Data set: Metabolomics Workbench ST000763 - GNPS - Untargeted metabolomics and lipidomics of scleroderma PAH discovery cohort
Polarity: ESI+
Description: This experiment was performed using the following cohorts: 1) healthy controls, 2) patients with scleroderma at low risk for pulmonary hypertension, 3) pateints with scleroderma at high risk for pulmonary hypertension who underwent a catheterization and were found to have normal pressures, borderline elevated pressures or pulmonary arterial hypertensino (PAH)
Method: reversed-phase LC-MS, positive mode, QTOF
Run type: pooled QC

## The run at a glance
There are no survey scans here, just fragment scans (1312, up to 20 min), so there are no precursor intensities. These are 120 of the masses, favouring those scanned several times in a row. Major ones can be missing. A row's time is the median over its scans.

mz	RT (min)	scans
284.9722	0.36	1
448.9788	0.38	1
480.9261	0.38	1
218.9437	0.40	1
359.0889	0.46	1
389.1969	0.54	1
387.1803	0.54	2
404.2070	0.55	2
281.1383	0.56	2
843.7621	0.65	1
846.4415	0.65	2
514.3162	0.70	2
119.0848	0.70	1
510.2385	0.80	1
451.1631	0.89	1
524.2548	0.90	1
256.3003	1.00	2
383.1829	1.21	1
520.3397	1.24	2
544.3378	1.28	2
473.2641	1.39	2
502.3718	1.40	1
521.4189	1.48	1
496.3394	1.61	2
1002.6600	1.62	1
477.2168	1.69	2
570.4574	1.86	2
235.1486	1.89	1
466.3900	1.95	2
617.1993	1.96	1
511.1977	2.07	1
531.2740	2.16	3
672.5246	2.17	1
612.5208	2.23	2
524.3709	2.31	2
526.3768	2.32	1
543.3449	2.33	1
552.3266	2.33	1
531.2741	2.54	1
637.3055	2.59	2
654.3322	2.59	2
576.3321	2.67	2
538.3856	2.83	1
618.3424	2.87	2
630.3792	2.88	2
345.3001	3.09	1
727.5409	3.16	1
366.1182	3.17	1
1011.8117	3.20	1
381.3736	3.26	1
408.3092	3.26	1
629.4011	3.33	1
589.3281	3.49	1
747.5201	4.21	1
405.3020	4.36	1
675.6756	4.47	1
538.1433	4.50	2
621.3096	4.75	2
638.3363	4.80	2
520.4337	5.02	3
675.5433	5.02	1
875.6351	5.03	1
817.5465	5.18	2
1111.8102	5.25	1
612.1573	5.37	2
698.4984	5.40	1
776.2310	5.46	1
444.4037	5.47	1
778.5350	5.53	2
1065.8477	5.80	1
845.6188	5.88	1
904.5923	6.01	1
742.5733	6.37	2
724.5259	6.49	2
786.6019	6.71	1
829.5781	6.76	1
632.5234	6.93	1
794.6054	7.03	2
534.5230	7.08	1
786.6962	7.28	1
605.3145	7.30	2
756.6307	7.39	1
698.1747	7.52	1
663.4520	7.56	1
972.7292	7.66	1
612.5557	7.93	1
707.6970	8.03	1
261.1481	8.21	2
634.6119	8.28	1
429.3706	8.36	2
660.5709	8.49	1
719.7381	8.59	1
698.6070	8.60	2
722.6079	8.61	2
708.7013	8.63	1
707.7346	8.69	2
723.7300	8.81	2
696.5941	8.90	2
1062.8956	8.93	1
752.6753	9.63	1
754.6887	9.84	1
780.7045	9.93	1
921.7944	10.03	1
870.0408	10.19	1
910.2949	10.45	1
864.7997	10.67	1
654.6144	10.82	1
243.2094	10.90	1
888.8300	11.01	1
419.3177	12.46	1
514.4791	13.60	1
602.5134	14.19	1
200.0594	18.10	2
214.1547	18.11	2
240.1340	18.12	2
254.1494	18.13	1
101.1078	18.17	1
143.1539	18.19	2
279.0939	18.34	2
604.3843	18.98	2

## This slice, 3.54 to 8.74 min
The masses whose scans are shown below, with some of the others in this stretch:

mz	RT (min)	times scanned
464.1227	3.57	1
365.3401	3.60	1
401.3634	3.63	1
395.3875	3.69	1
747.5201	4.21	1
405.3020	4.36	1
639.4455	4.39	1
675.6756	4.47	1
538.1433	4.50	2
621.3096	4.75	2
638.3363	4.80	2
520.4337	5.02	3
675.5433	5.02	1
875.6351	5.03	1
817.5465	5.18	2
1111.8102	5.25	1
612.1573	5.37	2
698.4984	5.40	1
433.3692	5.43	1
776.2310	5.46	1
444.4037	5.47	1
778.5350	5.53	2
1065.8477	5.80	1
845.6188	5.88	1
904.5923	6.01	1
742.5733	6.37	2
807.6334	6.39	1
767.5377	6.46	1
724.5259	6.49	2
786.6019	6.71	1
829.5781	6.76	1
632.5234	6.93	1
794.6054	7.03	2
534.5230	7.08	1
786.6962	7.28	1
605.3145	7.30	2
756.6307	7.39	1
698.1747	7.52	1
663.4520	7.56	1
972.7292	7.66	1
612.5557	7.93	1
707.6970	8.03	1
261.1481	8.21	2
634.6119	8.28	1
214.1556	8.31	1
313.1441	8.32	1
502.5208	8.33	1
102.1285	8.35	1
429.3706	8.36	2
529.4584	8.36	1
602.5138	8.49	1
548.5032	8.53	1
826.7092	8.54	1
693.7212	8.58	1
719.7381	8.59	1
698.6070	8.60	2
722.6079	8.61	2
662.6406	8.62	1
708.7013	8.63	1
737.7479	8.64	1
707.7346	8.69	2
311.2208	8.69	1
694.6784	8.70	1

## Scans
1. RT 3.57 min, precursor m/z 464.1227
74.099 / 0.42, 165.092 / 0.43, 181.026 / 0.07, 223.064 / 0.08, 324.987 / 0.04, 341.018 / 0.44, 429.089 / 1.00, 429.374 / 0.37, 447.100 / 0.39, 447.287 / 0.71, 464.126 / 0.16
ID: Reads as siloxane background ion.

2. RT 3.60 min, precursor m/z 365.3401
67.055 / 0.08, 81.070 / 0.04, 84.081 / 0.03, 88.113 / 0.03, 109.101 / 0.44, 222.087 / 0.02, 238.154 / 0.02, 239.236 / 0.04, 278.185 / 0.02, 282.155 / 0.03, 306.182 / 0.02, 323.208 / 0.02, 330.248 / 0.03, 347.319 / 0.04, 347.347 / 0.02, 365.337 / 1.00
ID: By mass alone: 109.101 C8H13+, 88.113 C5H14N+, 84.081 C5H10N+, 81.070 C6H9+, 67.055 C5H7+. Ranked ion formulas (unconfirmed): C24H45O2+ 0.44. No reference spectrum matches.

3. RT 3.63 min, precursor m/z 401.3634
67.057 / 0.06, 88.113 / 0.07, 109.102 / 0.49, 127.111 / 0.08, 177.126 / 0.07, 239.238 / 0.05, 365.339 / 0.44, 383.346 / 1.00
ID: Ion formula probably C24H49O4+. Another ion of the same compound would help confirm this.

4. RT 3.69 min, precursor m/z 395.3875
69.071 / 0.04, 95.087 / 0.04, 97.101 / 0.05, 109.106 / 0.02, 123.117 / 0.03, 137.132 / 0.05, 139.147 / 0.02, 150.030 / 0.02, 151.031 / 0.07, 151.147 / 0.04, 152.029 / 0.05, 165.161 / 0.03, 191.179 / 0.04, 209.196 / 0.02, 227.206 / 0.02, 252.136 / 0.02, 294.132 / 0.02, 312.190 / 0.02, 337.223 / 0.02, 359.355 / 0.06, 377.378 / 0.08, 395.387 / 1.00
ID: The ion is C26H51O2+.

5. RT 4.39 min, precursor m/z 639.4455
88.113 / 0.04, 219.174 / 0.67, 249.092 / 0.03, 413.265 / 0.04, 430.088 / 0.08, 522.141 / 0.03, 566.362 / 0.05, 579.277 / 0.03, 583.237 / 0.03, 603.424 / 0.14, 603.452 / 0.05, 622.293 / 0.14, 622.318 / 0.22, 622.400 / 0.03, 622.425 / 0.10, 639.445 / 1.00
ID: Losses from the precursor: 2 H2O to 603.424. By mass alone: 88.113 C5H14N+. No confident formula. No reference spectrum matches.

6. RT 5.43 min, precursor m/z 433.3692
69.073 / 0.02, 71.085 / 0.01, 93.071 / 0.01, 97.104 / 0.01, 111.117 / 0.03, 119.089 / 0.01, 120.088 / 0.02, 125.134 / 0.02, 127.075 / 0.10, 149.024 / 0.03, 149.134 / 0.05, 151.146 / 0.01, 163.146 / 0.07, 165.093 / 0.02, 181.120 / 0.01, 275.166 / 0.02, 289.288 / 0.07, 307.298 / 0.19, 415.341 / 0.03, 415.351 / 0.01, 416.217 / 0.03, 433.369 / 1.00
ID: By mass alone: 125.134 C9H17+, 111.117 C8H15+, 93.071 C7H9+, 71.085 C5H11+. Ranked ion formulas (unconfirmed): C28H49O3+ 0.47. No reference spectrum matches.

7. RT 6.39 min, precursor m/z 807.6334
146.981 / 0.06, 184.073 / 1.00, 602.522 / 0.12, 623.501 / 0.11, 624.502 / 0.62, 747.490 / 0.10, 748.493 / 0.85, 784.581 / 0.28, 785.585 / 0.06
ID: Tentatively the lipid SM 42:5;O2 (C47H87N2O6P, [M+H]+).
Assigned peaks:
  184.073 = C5H15NO4P+
  624.502 = C36H69N2O4P+•

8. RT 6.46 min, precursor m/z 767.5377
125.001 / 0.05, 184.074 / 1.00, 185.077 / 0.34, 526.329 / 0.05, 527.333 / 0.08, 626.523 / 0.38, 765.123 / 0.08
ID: The ion is C43H77NO8P+. Class: Glycerophospholipids. The selected precursor is its M+1 isotope peak.

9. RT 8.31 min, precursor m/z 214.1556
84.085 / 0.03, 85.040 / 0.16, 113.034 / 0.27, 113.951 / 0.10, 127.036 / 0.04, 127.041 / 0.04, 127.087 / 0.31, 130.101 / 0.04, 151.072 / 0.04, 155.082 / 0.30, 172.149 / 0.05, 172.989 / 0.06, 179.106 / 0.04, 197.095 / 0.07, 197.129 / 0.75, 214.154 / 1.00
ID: Ion formula probably C10H20N3O2+.
Assigned peaks:
  85.040 = C3H5N2O+ (C7H15NO lost)
  113.034 = C4H5N2O2+ (C6H15N lost)
  127.087 = C6H11N2O+ (C4H9NO lost)
  155.082 = C7H11N2O2+ (C3H9N lost)
  197.129 = C10H17N2O2+ (NH3 lost)
  214.154 = C10H20N3O2+ precursor

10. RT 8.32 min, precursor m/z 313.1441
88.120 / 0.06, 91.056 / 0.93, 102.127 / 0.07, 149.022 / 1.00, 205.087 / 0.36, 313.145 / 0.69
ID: Ion formula probably C19H21O4+. A better scan would help confirm this.

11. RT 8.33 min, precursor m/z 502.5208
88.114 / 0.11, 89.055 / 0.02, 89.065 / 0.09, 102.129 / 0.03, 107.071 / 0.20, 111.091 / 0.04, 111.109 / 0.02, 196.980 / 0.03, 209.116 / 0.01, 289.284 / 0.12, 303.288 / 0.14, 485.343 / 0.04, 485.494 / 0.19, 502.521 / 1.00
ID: Losses from the precursor: NH3 to 485.494. By mass alone: 107.071 C4H11O3+, 102.129 C6H16N+. No confident formula. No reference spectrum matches.

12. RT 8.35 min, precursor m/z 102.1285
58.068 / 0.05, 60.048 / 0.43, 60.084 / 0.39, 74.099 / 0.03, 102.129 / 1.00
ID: Ion formula probably C6H16N+.

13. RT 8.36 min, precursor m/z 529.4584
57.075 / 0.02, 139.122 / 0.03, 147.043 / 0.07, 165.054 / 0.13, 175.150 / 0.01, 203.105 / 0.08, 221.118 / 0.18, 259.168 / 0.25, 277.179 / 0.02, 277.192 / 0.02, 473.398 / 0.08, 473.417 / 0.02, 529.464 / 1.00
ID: Tentatively CCCCCCCCCCCCCCCCCCOC(=O)C=Cc1cc(C(C)(C)C)c(O)c(C(C)(C)C)c1 or a related isomer (C35H60O3, [M+H]+).
Assigned peaks:
  165.054 = C9H9O3+
  221.118 = C13H17O3+
  259.168 = C17H23O2+
  277.179 = C17H25O3+
  473.398 = C31H53O3+ (C4H8 lost)
  529.464 = C35H61O3+ precursor

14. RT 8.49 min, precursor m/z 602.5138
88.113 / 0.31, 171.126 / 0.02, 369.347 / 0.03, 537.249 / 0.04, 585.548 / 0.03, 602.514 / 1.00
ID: Ion formula probably C36H69NNaO4+. Another ion of the same compound would help confirm this.
Assigned peaks:
  88.113 = C5H14N+
  602.514 = C36H69NNaO4+ precursor

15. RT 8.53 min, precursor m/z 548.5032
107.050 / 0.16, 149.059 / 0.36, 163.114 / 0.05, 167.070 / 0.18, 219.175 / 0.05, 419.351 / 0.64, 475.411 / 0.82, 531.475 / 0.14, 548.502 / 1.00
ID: The ion is C35H66NO3+. Class: Fatty Acyls.
Assigned peaks:
  107.050 = C7H7O+
  149.059 = C9H9O2+
  167.070 = C9H11O3+
  219.175 = C15H23O+
  419.351 = C27H47O3+ (C8H19N lost)
  531.475 = C35H63O3+ (NH3 lost)
  548.502 = C35H66NO3+ precursor

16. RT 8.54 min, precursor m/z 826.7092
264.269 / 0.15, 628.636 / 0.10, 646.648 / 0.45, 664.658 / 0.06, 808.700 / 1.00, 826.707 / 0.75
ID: Losses from the precursor: H2O to 808.700, C6H12O6 to 646.648. No confident formula. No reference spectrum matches.

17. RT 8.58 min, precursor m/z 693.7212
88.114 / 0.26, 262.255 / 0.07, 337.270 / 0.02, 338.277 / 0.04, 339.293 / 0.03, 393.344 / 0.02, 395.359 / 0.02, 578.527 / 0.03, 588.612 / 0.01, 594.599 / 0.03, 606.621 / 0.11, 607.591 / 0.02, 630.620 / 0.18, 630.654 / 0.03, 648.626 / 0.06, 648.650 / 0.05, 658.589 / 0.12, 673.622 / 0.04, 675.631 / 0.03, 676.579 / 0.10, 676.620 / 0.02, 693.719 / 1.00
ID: Reads as inorganic or metal-containing ion. A better scan would help confirm this.

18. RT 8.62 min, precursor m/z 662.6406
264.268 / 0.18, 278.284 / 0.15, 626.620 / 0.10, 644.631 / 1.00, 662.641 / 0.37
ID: Tentatively the lipid Cer 43:2;O2 (C43H83NO3, [M+H]+).
Assigned peaks:
  264.268 = C18H34N+
  278.284 = C19H36N+
  626.620 = C43H80NO+ (2 H2O lost)
  644.631 = C43H82NO2+ (H2O lost)
  662.641 = C43H84NO3+ precursor

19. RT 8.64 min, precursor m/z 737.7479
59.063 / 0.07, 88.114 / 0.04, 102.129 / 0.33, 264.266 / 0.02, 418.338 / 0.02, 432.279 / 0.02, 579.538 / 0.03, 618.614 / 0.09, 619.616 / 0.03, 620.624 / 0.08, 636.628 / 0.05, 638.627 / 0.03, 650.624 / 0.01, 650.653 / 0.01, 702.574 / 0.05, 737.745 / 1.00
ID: By mass alone: 102.129 C6H16N+. Ranked ion formulas (unconfirmed): C47H97N2O3+ 0.15. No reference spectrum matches.

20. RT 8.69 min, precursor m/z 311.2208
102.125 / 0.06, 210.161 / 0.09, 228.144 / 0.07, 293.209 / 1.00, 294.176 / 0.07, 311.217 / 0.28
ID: Tentatively the lipid FA 18:3;O2 (C18H30O4, [M+H]+).

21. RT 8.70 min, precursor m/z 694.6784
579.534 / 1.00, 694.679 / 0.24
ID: Reads as inorganic or metal-containing ion.

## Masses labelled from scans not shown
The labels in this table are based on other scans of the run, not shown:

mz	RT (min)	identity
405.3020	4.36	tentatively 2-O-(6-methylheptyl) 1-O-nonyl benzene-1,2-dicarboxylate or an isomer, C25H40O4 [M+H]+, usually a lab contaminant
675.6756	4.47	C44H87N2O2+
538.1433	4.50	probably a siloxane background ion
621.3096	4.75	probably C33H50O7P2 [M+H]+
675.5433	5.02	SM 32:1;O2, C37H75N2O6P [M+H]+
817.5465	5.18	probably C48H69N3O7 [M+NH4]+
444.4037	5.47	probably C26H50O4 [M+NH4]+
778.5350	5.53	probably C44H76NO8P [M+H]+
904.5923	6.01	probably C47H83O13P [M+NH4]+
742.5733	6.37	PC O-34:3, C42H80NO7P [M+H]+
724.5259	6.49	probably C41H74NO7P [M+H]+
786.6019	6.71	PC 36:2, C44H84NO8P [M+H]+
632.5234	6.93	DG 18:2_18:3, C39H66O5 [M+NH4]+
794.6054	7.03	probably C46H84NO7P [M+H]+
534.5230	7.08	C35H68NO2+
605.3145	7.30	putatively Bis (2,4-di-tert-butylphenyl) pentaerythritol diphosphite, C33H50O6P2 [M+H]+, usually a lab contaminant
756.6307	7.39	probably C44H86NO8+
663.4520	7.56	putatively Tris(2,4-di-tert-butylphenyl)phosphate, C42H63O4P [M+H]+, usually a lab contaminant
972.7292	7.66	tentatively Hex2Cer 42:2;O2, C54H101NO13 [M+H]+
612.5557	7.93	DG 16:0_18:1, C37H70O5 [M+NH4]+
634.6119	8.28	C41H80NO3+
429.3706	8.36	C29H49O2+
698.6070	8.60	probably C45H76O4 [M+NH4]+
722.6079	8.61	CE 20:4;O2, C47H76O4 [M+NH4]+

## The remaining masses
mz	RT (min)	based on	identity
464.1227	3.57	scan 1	probably a siloxane background ion
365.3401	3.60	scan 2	unknown
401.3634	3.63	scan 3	tentatively C24H49O4+
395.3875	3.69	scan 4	probably C26H51O2+
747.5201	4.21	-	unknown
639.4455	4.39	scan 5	unknown
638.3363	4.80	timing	probably [M+NH4]+ of the molecule that gives 621.3096 (C33H50O7P2)
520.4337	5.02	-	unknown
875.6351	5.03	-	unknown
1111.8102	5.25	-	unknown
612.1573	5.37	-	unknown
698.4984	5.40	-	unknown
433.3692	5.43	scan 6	unknown
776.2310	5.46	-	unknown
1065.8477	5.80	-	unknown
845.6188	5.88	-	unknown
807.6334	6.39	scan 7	tentatively SM 42:5;O2, C47H87N2O6P [M+H]+
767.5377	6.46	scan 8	perhaps an isotope peak of C43H77NO8P+
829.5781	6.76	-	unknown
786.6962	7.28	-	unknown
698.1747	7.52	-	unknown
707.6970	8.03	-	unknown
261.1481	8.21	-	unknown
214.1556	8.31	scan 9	tentatively C10H20N3O2+
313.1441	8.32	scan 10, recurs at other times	tentatively C19H21O4+ (perhaps background, or a peak's tail)
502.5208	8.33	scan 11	unknown
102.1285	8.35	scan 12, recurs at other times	tentatively C6H16N+ (perhaps background, or a peak's tail)
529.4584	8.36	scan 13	tentatively CCCCCCCCCCCCCCCCCCOC(=O)C=Cc1cc(C(C)(C)C)c(O)c(C(C)(C)C)c1 or an isomer, C35H60O3 [M+H]+, usually a lab contaminant
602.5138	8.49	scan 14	tentatively C36H69NNaO4+
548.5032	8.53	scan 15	C35H66NO3+
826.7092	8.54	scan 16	unknown
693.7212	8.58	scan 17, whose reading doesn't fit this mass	unknown
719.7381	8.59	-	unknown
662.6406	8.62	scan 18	tentatively Cer 43:2;O2, C43H83NO3 [M+H]+
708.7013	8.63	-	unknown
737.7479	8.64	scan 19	unknown
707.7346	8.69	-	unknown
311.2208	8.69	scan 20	tentatively FA 18:3;O2, C18H30O4 [M+H]+
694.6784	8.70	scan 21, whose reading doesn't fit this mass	unknown

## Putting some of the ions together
- At 4.75 min, 2 masses probably come from one molecule, C33H50O7P2: 621.3096 [M+H]+ and 638.3363 [M+NH4]+.